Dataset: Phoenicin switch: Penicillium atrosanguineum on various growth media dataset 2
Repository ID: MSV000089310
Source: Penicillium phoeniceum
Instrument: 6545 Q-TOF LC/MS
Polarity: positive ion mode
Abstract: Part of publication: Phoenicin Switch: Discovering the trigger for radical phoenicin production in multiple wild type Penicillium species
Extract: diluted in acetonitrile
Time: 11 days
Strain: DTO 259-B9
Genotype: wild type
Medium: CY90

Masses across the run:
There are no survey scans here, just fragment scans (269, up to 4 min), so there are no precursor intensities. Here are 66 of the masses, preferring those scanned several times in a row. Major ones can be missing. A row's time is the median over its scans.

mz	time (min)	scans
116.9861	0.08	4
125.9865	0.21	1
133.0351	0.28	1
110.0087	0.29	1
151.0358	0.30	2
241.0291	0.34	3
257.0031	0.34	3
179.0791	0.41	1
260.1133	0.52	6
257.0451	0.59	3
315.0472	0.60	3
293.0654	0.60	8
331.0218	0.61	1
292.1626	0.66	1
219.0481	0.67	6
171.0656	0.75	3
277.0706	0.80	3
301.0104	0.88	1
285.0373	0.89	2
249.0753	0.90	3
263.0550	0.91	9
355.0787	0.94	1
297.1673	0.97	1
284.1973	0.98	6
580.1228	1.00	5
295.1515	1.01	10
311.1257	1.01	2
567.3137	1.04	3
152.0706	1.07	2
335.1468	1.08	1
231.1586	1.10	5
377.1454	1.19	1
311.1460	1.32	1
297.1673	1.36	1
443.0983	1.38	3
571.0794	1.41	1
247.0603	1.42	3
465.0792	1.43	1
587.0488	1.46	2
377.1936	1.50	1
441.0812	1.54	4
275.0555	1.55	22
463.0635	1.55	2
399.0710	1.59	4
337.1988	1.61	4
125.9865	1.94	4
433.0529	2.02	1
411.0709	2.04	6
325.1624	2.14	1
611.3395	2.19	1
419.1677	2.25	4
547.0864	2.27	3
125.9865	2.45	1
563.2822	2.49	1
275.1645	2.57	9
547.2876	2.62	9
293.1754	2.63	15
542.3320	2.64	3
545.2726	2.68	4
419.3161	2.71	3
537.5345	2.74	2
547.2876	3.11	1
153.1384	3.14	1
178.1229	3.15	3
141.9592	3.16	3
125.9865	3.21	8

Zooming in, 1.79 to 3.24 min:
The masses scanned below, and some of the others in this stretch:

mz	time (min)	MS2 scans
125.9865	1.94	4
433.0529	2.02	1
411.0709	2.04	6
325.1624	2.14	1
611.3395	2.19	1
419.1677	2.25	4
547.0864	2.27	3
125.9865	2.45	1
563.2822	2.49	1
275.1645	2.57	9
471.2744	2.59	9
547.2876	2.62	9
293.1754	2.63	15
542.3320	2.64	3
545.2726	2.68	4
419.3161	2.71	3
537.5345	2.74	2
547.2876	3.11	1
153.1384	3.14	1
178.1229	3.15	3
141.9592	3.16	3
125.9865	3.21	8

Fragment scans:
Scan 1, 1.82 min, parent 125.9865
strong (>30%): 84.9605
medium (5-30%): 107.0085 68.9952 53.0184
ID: Reads as inorganic or metal-containing ion. A better scan would help confirm this.

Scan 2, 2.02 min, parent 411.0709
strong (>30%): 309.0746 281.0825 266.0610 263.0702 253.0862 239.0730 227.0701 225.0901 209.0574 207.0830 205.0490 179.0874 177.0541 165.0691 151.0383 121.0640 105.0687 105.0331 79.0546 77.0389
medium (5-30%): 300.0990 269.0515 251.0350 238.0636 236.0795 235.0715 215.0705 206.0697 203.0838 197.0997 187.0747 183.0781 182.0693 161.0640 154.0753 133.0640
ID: Ion C21H15O9+, likely [M+H]+ of C21H14O9; structure open. A better scan would help confirm this.
Annotated peaks:
  m/z 309.0746 C18H13O5+
  m/z 281.0825 C17H13O4+
  m/z 263.0702 C17H11O3+
  m/z 227.0701 C14H11O3+
  m/z 215.0705 C13H11O3+
  m/z 209.0574 C14H9O2+
  m/z 205.0490 C11H9O4+
  m/z 203.0838 C16H11+
  m/z 183.0781 C13H11O+
  m/z 177.0541 C10H9O3+
  m/z 165.0691 C13H9+
  m/z 151.0383 C8H7O3+
  m/z 133.0640 C9H9O+
  m/z 105.0331 C7H5O+
  m/z 79.0546 C6H7+
  m/z 77.0389 C6H5+

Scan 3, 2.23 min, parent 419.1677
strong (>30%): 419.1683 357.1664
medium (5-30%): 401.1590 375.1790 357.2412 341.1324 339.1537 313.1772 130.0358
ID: Ion C20H28NaO8+, likely [M+Na]+ of C20H28O8; structure open.
Annotated peaks:
  m/z 419.1683 C20H28NaO8+ precursor
  m/z 401.1590 C20H26NaO7+
  m/z 375.1790 C19H28NaO6+
  m/z 357.1664 C19H26NaO5+
  m/z 341.1324 C18H22NaO5+
  m/z 339.1537 C19H24NaO4+
  m/z 313.1772 C18H26NaO3+
Structure candidates for C20H28O8 [M+Na]+, most likely first:
  C=C1C2=CC(=O)C(C)(CC3OC(O)(C(C)CC)C(C)(C(=O)O)C3C(O)C1O)O2 (0.10)
  other (0.90)

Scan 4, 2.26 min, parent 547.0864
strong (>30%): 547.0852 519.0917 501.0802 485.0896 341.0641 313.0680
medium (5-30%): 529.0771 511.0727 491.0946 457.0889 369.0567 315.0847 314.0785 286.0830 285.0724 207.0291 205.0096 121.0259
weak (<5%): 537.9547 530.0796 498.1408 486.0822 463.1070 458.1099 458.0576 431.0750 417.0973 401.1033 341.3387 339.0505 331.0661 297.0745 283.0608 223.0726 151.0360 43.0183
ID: Ion C28H19O12+, likely [M+H]+ of C28H18O12; structure open.
Annotated peaks:
  m/z 547.0852 C28H19O12+ precursor
  m/z 529.0771 C28H17O11+
  m/z 519.0917 C27H19O11+
  m/z 501.0802 C27H17O10+
  m/z 491.0946 C26H19O10+
  m/z 485.0896 C27H17O9+
  m/z 457.0889 C26H17O8+
  m/z 431.0750 C24H15O8+
  m/z 341.0641 C18H13O7+
  m/z 339.0505 C18H11O7+
  m/z 313.0680 C17H13O6+
  m/z 207.0291 C10H7O5+
Structure candidates for C28H18O12 [M+H]+, most likely first:
  CC1Cc2cc(O)c3c(c2C(=O)O1)C(=O)C(O)=C(C1=C(O)C(=O)c2c(c(O)cc4c2C(=O)OC(C)C4)C1=O)C3=O (0.21)
  Bisnorxanthomegnin, CC1Cc2cc3c(c(O)c2C(=O)O1)C(O)=C(C1=C(O)c2c(cc4c(c2O)C(=O)OC(C)C4)C(=O)C1=O)C(=O)C3=O (0.16)
  O=C1C=C(O)C(=C2C(=O)C(c3c(O)cc(O)c(-c4cc(O)cc(O)c4)c3O)=C2O)C(O)=C1c1cc(O)cc(O)c1 (0.09)
  other (0.54)

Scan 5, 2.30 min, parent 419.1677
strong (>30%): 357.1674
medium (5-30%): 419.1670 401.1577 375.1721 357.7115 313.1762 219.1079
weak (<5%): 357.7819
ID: Ion C20H28NaO8+, likely [M+Na]+ of C20H28O8; structure open.
Annotated peaks:
  m/z 419.1670 C20H28NaO8+ precursor
  m/z 401.1577 C20H26NaO7+
  m/z 357.1674 C19H26NaO5+
  m/z 313.1762 C18H26NaO3+
Structure candidates for C20H28O8 [M+Na]+, most likely first:
  C=C1C2=CC(=O)C(C)(CC3OC(O)(C(C)CC)C(C)(C(=O)O)C3C(O)C1O)O2 (0.10)
  other (0.90)

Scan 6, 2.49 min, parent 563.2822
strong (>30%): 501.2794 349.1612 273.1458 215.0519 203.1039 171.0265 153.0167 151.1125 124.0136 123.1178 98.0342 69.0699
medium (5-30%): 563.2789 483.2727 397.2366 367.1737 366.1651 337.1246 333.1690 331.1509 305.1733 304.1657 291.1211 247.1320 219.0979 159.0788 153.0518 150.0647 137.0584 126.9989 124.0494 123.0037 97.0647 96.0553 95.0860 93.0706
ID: By mass alone: 123.1178 C9H15+, 95.0860 C7H11+, 93.0706 C7H9+, 69.0699 C5H9+.

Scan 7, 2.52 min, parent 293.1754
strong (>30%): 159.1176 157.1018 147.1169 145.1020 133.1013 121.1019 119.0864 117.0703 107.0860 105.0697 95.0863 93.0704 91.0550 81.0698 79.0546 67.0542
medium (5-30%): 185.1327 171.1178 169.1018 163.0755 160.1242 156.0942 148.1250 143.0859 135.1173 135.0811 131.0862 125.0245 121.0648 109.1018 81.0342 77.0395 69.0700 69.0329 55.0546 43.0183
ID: Composition C17H25O4+; not identified further.
Annotated peaks:
  m/z 185.1327 C14H17+
  m/z 171.1178 C13H15+
  m/z 163.0755 C10H11O2+
  m/z 159.1176 C12H15+
  m/z 157.1018 C12H13+
  m/z 147.1169 C11H15+
  m/z 145.1020 C11H13+
  m/z 143.0859 C11H11+
  m/z 135.1173 C10H15+
  m/z 135.0811 C9H11O+
  m/z 133.1013 C10H13+
  m/z 131.0862 C10H11+
  m/z 125.0245 C6H5O3+
  m/z 121.1019 C9H13+
  m/z 121.0648 C8H9O+
  m/z 119.0864 C9H11+
  m/z 117.0703 C9H9+
  m/z 109.1018 C8H13+
  m/z 107.0860 C8H11+
  m/z 105.0697 C8H9+
  m/z 95.0863 C7H11+
  m/z 93.0704 C7H9+
  m/z 91.0550 C7H7+
  m/z 81.0698 C6H9+
  m/z 81.0342 C5H5O+
  m/z 79.0546 C6H7+
  m/z 77.0395 C6H5+
  m/z 69.0700 C5H9+
  m/z 69.0329 C4H5O+
  m/z 67.0542 C5H7+
  m/z 55.0546 C4H7+
  m/z 43.0183 C2H3O+

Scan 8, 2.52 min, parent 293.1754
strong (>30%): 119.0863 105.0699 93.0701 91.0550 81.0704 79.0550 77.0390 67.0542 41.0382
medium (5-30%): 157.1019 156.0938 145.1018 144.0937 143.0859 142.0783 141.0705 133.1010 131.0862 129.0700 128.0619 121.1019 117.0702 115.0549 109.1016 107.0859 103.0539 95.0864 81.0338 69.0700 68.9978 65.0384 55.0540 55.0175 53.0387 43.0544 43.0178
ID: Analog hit: 3-methylidene-4-[(E)-3-methyl-4-(4-methyl-5-oxooxolan-2-yl)but-2-enyl]oxolan-2-one | C=C1C(=O)OCC1CC=C(C)CC1CC(C)C(=O)O1 | [M+H]+ | delta +28.0313 | +C2H4. Ion C17H25O4+, neutral C17H24O4. The formula is firmer than the structure.
Annotated peaks:
  m/z 157.1019 C12H13+
  m/z 145.1018 C11H13+
  m/z 143.0859 C11H11+
  m/z 141.0705 C11H9+
  m/z 133.1010 C10H13+
  m/z 131.0862 C10H11+
  m/z 129.0700 C10H9+
  m/z 121.1019 C9H13+
  m/z 119.0863 C9H11+
  m/z 117.0702 C9H9+
  m/z 115.0549 C9H7+
  m/z 109.1016 C8H13+
  m/z 107.0859 C8H11+
  m/z 105.0699 C8H9+
  m/z 103.0539 C8H7+
  m/z 95.0864 C7H11+
  m/z 93.0701 C7H9+
  m/z 91.0550 C7H7+
  m/z 81.0704 C6H9+
  m/z 79.0550 C6H7+
  m/z 77.0390 C6H5+
  m/z 69.0700 C5H9+
  m/z 67.0542 C5H7+
  m/z 65.0384 C5H5+
  m/z 55.0540 C4H7+
  m/z 53.0387 C4H5+
  m/z 43.0544 C3H7+
  m/z 43.0178 C2H3O+
  m/z 41.0382 C3H5+

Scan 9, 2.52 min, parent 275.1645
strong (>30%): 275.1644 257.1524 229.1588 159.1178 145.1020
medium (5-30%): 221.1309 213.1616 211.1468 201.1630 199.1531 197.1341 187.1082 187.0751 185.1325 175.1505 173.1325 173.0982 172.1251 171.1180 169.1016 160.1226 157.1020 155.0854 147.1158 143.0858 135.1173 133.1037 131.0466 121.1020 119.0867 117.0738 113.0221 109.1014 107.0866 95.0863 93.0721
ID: Comes out with scan 8, and the two masses fit one molecule, C17H24O4, as [M+H]+ there and [M+H-H2O]+ here. The ion is then C17H23O3+.
Annotated peaks:
  m/z 275.1644 C17H23O3+ precursor
  m/z 257.1524 C17H21O2+
  m/z 229.1588 C16H21O+
  m/z 221.1309 C17H17+
  m/z 213.1616 C16H21+
  m/z 211.1468 C16H19+
  m/z 201.1630 C15H21+
  m/z 197.1341 C15H17+
  m/z 187.0751 C12H11O2+
  m/z 185.1325 C14H17+
  m/z 173.1325 C13H17+
  m/z 171.1180 C13H15+
  m/z 169.1016 C13H13+
  m/z 159.1178 C12H15+
  m/z 157.1020 C12H13+
  m/z 155.0854 C12H11+
  m/z 147.1158 C11H15+
  m/z 145.1020 C11H13+
  m/z 143.0858 C11H11+
  m/z 135.1173 C10H15+
  m/z 121.1020 C9H13+
  m/z 119.0867 C9H11+
  m/z 113.0221 C5H5O3+
  m/z 109.1014 C8H13+
  m/z 107.0866 C8H11+
  m/z 95.0863 C7H11+

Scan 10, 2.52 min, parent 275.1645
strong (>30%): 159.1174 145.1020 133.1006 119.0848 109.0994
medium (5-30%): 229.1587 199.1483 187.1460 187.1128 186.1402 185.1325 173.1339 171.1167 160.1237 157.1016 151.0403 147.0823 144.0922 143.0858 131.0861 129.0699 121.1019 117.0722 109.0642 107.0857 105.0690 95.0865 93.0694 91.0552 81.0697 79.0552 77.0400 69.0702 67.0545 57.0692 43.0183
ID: Elutes with scan 8, and together they fit one molecule, C17H24O4, as [M+H]+ there and [M+H-H2O]+ here. So this ion is probably C17H23O3+.
Annotated peaks:
  m/z 229.1587 C16H21O+
  m/z 199.1483 C15H19+
  m/z 187.1460 C14H19+
  m/z 187.1128 C13H15O+
  m/z 185.1325 C14H17+
  m/z 173.1339 C13H17+
  m/z 171.1167 C13H15+
  m/z 159.1174 C12H15+
  m/z 157.1016 C12H13+
  m/z 151.0403 C8H7O3+
  m/z 145.1020 C11H13+
  m/z 143.0858 C11H11+
  m/z 133.1006 C10H13+
  m/z 131.0861 C10H11+
  m/z 129.0699 C10H9+
  m/z 121.1019 C9H13+
  m/z 119.0848 C9H11+
  m/z 109.0994 C8H13+
  m/z 109.0642 C7H9O+
  m/z 107.0857 C8H11+
  m/z 105.0690 C8H9+
  m/z 95.0865 C7H11+
  m/z 93.0694 C7H9+
  m/z 91.0552 C7H7+
  m/z 81.0697 C6H9+
  m/z 79.0552 C6H7+
  m/z 77.0400 C6H5+
  m/z 69.0702 C5H9+
  m/z 67.0545 C5H7+
  m/z 57.0692 C4H9+
  m/z 43.0183 C2H3O+

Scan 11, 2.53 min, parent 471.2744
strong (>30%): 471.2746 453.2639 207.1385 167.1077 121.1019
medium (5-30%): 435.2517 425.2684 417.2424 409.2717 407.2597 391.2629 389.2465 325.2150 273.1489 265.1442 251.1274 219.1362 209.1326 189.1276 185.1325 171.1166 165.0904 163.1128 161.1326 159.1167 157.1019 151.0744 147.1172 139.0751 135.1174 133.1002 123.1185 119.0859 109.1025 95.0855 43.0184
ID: Composition C28H39O6+; not identified further.
Annotated peaks:
  m/z 471.2746 C28H39O6+ precursor
  m/z 453.2639 C28H37O5+
  m/z 435.2517 C28H35O4+
  m/z 425.2684 C27H37O4+
  m/z 417.2424 C28H33O3+
  m/z 409.2717 C27H37O3+
  m/z 407.2597 C27H35O3+
  m/z 391.2629 C27H35O2+
  m/z 389.2465 C27H33O2+
  m/z 325.2150 C22H29O2+
  m/z 273.1489 C17H21O3+
  m/z 265.1442 C15H21O4+
  m/z 251.1274 C14H19O4+
  m/z 219.1362 C14H19O2+
  m/z 209.1326 C16H17+
  m/z 207.1385 C13H19O2+
  m/z 189.1276 C13H17O+
  m/z 185.1325 C14H17+
  m/z 171.1166 C13H15+
  m/z 167.1077 C10H15O2+
  m/z 165.0904 C10H13O2+
  m/z 163.1128 C11H15O+
  m/z 161.1326 C12H17+
  m/z 159.1167 C12H15+
  m/z 157.1019 C12H13+
  m/z 151.0744 C9H11O2+
  m/z 147.1172 C11H15+
  m/z 139.0751 C8H11O2+
  m/z 135.1174 C10H15+
  m/z 133.1002 C10H13+
  m/z 121.1019 C9H13+
  m/z 119.0859 C9H11+
  m/z 109.1025 C8H13+
  m/z 95.0855 C7H11+
  m/z 43.0184 C2H3O+

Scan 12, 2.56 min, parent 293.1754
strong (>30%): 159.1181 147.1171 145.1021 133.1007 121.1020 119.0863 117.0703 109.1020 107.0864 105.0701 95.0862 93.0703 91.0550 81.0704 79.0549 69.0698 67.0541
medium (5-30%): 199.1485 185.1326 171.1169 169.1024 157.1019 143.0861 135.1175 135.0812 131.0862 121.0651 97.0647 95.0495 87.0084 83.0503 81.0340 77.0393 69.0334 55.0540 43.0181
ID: Level 3: related to the [M+H]+ ion of 3-HYDROXY-4-(SUCCIN-2-YL)-CARYOLANE delta-LACTONE, CC12CCC3C(CC3(C)C)C3(C1)OC(=O)CC(C(=O)O)C3CC2, with -C2H4 (-28.0313 Da). Formula C17H24O4, [M+H]+. The link is tentative.
Annotated peaks:
  m/z 171.1169 C13H15+
  m/z 159.1181 C12H15+
  m/z 157.1019 C12H13+
  m/z 147.1171 C11H15+
  m/z 145.1021 C11H13+
  m/z 143.0861 C11H11+
  m/z 135.1175 C10H15+
  m/z 135.0812 C9H11O+
  m/z 133.1007 C10H13+
  m/z 131.0862 C10H11+
  m/z 121.1020 C9H13+
  m/z 121.0651 C8H9O+
  m/z 119.0863 C9H11+
  m/z 117.0703 C9H9+
  m/z 109.1020 C8H13+
  m/z 107.0864 C8H11+
  m/z 105.0701 C8H9+
  m/z 95.0862 C7H11+
  m/z 95.0495 C6H7O+
  m/z 93.0703 C7H9+
  m/z 91.0550 C7H7+
  m/z 81.0704 C6H9+
  m/z 81.0340 C5H5O+
  m/z 79.0549 C6H7+
  m/z 77.0393 C6H5+
  m/z 69.0698 C5H9+
  m/z 67.0541 C5H7+
  m/z 55.0540 C4H7+

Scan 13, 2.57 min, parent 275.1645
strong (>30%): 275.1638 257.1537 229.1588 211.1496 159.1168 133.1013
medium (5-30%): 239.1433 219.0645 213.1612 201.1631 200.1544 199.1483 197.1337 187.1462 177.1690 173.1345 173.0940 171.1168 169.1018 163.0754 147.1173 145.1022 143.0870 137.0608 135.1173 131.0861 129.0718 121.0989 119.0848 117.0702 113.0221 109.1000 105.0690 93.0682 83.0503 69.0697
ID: Comes out with scan 8, and the two masses fit one molecule, C17H24O4, as [M+H]+ there and [M+H-H2O]+ here. So this ion is probably C17H23O3+.
Annotated peaks:
  m/z 275.1638 C17H23O3+ precursor
  m/z 257.1537 C17H21O2+
  m/z 239.1433 C17H19O+
  m/z 229.1588 C16H21O+
  m/z 213.1612 C16H21+
  m/z 211.1496 C16H19+
  m/z 201.1631 C15H21+
  m/z 199.1483 C15H19+
  m/z 197.1337 C15H17+
  m/z 187.1462 C14H19+
  m/z 173.0940 C12H13O+
  m/z 171.1168 C13H15+
  m/z 169.1018 C13H13+
  m/z 163.0754 C10H11O2+
  m/z 159.1168 C12H15+
  m/z 147.1173 C11H15+
  m/z 145.1022 C11H13+
  m/z 143.0870 C11H11+
  m/z 137.0608 C8H9O2+
  m/z 135.1173 C10H15+
  m/z 133.1013 C10H13+
  m/z 131.0861 C10H11+
  m/z 119.0848 C9H11+
  m/z 117.0702 C9H9+
  m/z 113.0221 C5H5O3+
  m/z 109.1000 C8H13+
  m/z 105.0690 C8H9+
  m/z 93.0682 C7H9+
  m/z 83.0503 C5H7O+
  m/z 69.0697 C5H9+

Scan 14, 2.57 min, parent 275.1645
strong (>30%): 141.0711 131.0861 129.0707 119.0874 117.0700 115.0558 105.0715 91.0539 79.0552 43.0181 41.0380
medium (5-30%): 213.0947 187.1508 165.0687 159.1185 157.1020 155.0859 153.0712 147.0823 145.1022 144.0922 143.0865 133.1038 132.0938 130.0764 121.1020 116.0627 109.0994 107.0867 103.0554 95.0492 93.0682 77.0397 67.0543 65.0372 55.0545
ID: Elutes with scan 8, and the two masses fit one molecule, C17H24O4, as [M+H]+ there and [M+H-H2O]+ here. That would make the ion C17H23O3+.
Annotated peaks:
  m/z 157.1020 C12H13+
  m/z 155.0859 C12H11+
  m/z 145.1022 C11H13+
  m/z 143.0865 C11H11+
  m/z 141.0711 C11H9+
  m/z 131.0861 C10H11+
  m/z 129.0707 C10H9+
  m/z 121.1020 C9H13+
  m/z 117.0700 C9H9+
  m/z 115.0558 C9H7+
  m/z 109.0994 C8H13+
  m/z 107.0867 C8H11+
  m/z 105.0715 C8H9+
  m/z 103.0554 C8H7+
  m/z 95.0492 C6H7O+
  m/z 93.0682 C7H9+
  m/z 91.0539 C7H7+
  m/z 79.0552 C6H7+
  m/z 67.0543 C5H7+
  m/z 65.0372 C5H5+
  m/z 55.0545 C4H7+
  m/z 43.0181 C2H3O+
  m/z 41.0380 C3H5+

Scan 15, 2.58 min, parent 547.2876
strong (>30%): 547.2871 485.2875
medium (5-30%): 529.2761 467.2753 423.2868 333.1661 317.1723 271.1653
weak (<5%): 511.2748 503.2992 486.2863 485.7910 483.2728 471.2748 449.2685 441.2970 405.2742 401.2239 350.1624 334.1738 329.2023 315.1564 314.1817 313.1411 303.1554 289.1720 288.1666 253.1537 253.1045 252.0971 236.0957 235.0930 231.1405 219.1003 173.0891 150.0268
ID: [M+Na]+ of C28H44O9; a weak lead is CC=C(C)CC(C=C(C)C(O)C(C)C=C(C)C(O)C(C)C=CC(O)CC=CC(O)C(O)C(=O)O)C(=O)O or something close to it.
Annotated peaks:
  m/z 547.2871 C28H44NaO9+ precursor
  m/z 529.2761 C28H42NaO8+
  m/z 485.2875 C27H42NaO6+
  m/z 467.2753 C27H40NaO5+
  m/z 423.2868 C26H40NaO3+
  m/z 271.1653 C16H24NaO2+
Structure candidates for C28H44O9 [M+Na]+, most likely first:
  CC=C(C)CC(C=C(C)C(O)C(C)C=C(C)C(O)C(C)C=CC(O)CC=CC(O)C(O)C(=O)O)C(=O)O (0.35)
  other (0.65)

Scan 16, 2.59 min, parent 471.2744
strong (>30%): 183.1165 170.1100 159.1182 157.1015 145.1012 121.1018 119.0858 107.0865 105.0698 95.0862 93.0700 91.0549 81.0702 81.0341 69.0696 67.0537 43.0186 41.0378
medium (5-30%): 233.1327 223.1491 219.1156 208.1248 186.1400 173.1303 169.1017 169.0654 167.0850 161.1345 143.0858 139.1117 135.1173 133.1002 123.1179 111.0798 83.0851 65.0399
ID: Best ion formula, uncertain: C28H39O6+. A better scan would help confirm this.
Annotated peaks:
  m/z 233.1327 C18H17+
  m/z 223.1491 C17H19+
  m/z 219.1156 C17H15+
  m/z 183.1165 C14H15+
  m/z 173.1303 C13H17+
  m/z 169.1017 C13H13+
  m/z 169.0654 C12H9O+
  m/z 167.0850 C13H11+
  m/z 159.1182 C12H15+
  m/z 157.1015 C12H13+
  m/z 145.1012 C11H13+
  m/z 143.0858 C11H11+
  m/z 139.1117 C9H15O+
  m/z 135.1173 C10H15+
  m/z 133.1002 C10H13+
  m/z 123.1179 C9H15+
  m/z 121.1018 C9H13+
  m/z 119.0858 C9H11+
  m/z 111.0798 C7H11O+
  m/z 107.0865 C8H11+
  m/z 105.0698 C8H9+
  m/z 95.0862 C7H11+
  m/z 93.0700 C7H9+
  m/z 91.0549 C7H7+
  m/z 83.0851 C6H11+
  m/z 81.0702 C6H9+
  m/z 81.0341 C5H5O+
  m/z 69.0696 C5H9+
  m/z 67.0537 C5H7+
  m/z 65.0399 C5H5+
  m/z 43.0186 C2H3O+
  m/z 41.0378 C3H5+

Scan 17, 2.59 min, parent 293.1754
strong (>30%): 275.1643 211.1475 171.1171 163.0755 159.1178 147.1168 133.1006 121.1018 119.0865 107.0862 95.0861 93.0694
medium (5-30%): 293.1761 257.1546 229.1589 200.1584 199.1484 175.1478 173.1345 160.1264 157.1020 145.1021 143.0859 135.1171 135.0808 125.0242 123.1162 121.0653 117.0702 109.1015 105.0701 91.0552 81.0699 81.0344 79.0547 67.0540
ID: Composition C17H25O4+; not identified further.
Annotated peaks:
  m/z 293.1761 C17H25O4+ precursor
  m/z 275.1643 C17H23O3+
  m/z 257.1546 C17H21O2+
  m/z 229.1589 C16H21O+
  m/z 211.1475 C16H19+
  m/z 199.1484 C15H19+
  m/z 175.1478 C13H19+
  m/z 171.1171 C13H15+
  m/z 163.0755 C10H11O2+
  m/z 159.1178 C12H15+
  m/z 157.1020 C12H13+
  m/z 147.1168 C11H15+
  m/z 145.1021 C11H13+
  m/z 143.0859 C11H11+
  m/z 135.1171 C10H15+
  m/z 135.0808 C9H11O+
  m/z 133.1006 C10H13+
  m/z 125.0242 C6H5O3+
  m/z 123.1162 C9H15+
  m/z 121.1018 C9H13+
  m/z 121.0653 C8H9O+
  m/z 119.0865 C9H11+
  m/z 117.0702 C9H9+
  m/z 109.1015 C8H13+
  m/z 107.0862 C8H11+
  m/z 105.0701 C8H9+
  m/z 95.0861 C7H11+
  m/z 93.0694 C7H9+
  m/z 91.0552 C7H7+
  m/z 81.0699 C6H9+
  m/z 81.0344 C5H5O+
  m/z 79.0547 C6H7+
  m/z 67.0540 C5H7+

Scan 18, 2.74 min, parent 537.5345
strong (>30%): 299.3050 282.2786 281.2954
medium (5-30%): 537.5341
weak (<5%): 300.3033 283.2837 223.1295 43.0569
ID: Likely N-[2-(hexadecanoylamino)ethyl]hexadecanamide, CCCCCCCCCCCCCCCC(=O)NCCNC(=O)CCCCCCCCCCCCCCC or a close isomer (C34H68N2O2, [M+H]+).
Annotated peaks:
  m/z 537.5341 C34H69N2O2+ precursor
  m/z 299.3050 C18H39N2O+
  m/z 282.2786 C18H36NO+
  m/z 281.2954 C18H37N2+

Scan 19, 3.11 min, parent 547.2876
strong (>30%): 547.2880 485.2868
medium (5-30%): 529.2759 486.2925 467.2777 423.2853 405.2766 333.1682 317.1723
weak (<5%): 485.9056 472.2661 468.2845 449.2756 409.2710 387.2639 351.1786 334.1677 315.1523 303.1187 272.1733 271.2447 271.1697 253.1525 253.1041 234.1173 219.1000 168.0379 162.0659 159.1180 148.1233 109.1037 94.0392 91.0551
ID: [M+Na]+ of C28H44O9; a weak lead is CC=C(C)CC(C=C(C)C(O)C(C)C=C(C)C(O)C(C)C=CC(O)CC=CC(O)C(O)C(=O)O)C(=O)O or something close to it.
Annotated peaks:
  m/z 547.2880 C28H44NaO9+ precursor
  m/z 529.2759 C28H42NaO8+
  m/z 485.2868 C27H42NaO6+
  m/z 467.2777 C27H40NaO5+
  m/z 423.2853 C26H40NaO3+
  m/z 405.2766 C26H38NaO2+
  m/z 315.1523 C17H24NaO4+
  m/z 271.1697 C18H23O2+
Structure candidates for C28H44O9 [M+Na]+, most likely first:
  CC=C(C)CC(C=C(C)C(O)C(C)C=C(C)C(O)C(C)C=CC(O)CC=CC(O)C(O)C(=O)O)C(=O)O (0.35)
  other (0.65)

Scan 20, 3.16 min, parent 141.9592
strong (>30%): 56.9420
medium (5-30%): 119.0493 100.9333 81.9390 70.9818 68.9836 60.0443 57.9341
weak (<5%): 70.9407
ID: Reads as inorganic or metal-containing ion.

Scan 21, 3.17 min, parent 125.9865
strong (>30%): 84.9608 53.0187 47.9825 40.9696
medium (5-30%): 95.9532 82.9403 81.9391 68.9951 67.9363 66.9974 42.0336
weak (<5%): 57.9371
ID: Reads as inorganic or metal-containing ion.

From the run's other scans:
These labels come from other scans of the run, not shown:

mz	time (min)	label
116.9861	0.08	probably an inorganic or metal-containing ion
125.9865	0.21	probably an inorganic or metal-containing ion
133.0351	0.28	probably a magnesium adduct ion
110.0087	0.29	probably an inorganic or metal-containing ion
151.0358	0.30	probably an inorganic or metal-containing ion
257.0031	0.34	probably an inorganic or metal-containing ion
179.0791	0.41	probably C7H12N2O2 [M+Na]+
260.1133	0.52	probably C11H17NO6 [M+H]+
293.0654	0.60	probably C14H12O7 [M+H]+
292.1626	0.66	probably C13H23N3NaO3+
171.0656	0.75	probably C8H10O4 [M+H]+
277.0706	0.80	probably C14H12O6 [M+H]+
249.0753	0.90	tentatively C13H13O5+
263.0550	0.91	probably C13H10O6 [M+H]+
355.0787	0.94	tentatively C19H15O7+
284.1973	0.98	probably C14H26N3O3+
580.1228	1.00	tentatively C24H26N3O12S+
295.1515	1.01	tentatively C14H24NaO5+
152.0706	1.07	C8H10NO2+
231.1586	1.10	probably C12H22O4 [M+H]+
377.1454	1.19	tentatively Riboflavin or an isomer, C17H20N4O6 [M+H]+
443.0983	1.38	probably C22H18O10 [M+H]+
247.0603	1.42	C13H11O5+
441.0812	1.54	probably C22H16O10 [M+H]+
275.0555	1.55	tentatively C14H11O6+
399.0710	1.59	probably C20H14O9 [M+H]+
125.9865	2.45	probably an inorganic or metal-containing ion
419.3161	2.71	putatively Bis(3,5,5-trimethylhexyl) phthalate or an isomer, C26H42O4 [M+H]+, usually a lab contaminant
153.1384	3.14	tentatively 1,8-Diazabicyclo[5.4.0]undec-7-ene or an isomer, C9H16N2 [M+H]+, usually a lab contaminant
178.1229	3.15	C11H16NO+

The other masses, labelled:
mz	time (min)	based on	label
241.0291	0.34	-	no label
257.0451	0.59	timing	probably [M+H-2H2O]+ of the molecule that gives 293.0654 (C14H12O7)
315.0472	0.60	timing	probably [M+Na]+ of the molecule that gives 293.0654 (C14H12O7)
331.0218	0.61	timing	probably [M+K]+ of the molecule that gives 293.0654 (C14H12O7)
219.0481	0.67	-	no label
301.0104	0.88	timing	probably [M+K]+ of the molecule that gives 263.0550 (C13H10O6)
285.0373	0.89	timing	probably [M+Na]+ of the molecule that gives 263.0550 (C13H10O6)
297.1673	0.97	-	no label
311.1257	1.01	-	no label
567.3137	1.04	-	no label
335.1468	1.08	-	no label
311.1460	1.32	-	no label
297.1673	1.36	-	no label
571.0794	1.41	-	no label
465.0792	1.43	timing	probably [M+Na]+ of the molecule that gives 443.0983 (C22H18O10)
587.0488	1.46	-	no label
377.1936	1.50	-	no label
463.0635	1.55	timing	probably [M+Na]+ of the molecule that gives 441.0812 (C22H16O10)
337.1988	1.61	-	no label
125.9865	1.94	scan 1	probably an inorganic or metal-containing ion
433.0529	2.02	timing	probably [M+Na]+ of the molecule that gives 411.0709 (C21H14O9)
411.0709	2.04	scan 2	probably C21H14O9 [M+H]+
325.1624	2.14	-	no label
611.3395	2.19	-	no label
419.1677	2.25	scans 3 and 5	probably C20H28O8 [M+Na]+
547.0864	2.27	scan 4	probably C28H18O12 [M+H]+
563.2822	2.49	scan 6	no label
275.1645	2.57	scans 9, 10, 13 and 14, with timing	probably [M+H-H2O]+ of the molecule that gives 293.1754 (C17H24O4)
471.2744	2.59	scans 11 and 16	C28H39O6+
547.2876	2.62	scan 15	tentatively CC=C(C)CC(C=C(C)C(O)C(C)C=C(C)C(O)C(C)C=CC(O)CC=CC(O)C(O)C(=O)O)C(=O)O or an isomer, C28H44O9 [M+Na]+
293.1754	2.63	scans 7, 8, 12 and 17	probably C17H24O4 [M+H]+
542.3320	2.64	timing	probably [M+NH4]+ of the molecule that gives 547.2876 (C28H44O9)
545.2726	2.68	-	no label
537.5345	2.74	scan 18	likely N-[2-(hexadecanoylamino)ethyl]hexadecanamide or an isomer, C34H68N2O2 [M+H]+, usually a lab contaminant
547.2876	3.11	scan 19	tentatively CC=C(C)CC(C=C(C)C(O)C(C)C=C(C)C(O)C(C)C=CC(O)CC=CC(O)C(O)C(=O)O)C(=O)O or an isomer, C28H44O9 [M+Na]+
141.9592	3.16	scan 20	probably an inorganic or metal-containing ion
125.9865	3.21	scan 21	probably an inorganic or metal-containing ion

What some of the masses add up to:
- At 0.60 min, 4 masses probably come from one molecule, C14H12O7: 293.0654 [M+H]+, 315.0472 [M+Na]+, 331.0218 [M+K]+ and 257.0451 [M+H-2H2O]+.
- At 0.91 min, 3 masses probably come from one molecule, C13H10O6: 263.0550 [M+H]+, 285.0373 [M+Na]+ and 301.0104 [M+K]+.
- At 1.38 min, 2 masses probably come from one molecule, C22H18O10: 443.0983 [M+H]+ and 465.0792 [M+Na]+.
- At 1.54 min, 2 masses probably come from one molecule, C22H16O10: 441.0812 [M+H]+ and 463.0635 [M+Na]+.
- At 2.04 min, 2 masses probably come from one molecule, C21H14O9: 411.0709 [M+H]+ and 433.0529 [M+Na]+.
- At 2.62 min, 2 masses probably come from one molecule, tentatively CC=C(C)CC(C=C(C)C(O)C(C)C=C(C)C(O)C(C)C=CC(O)CC=CC(O)C(O)C(=O)O)C(=O)O or an isomer (C28H44O9): 547.2876 [M+Na]+ and 542.3320 [M+NH4]+.
- At 2.63 min, 2 masses probably come from one molecule, C17H24O4: 293.1754 [M+H]+ and 275.1645 [M+H-H2O]+.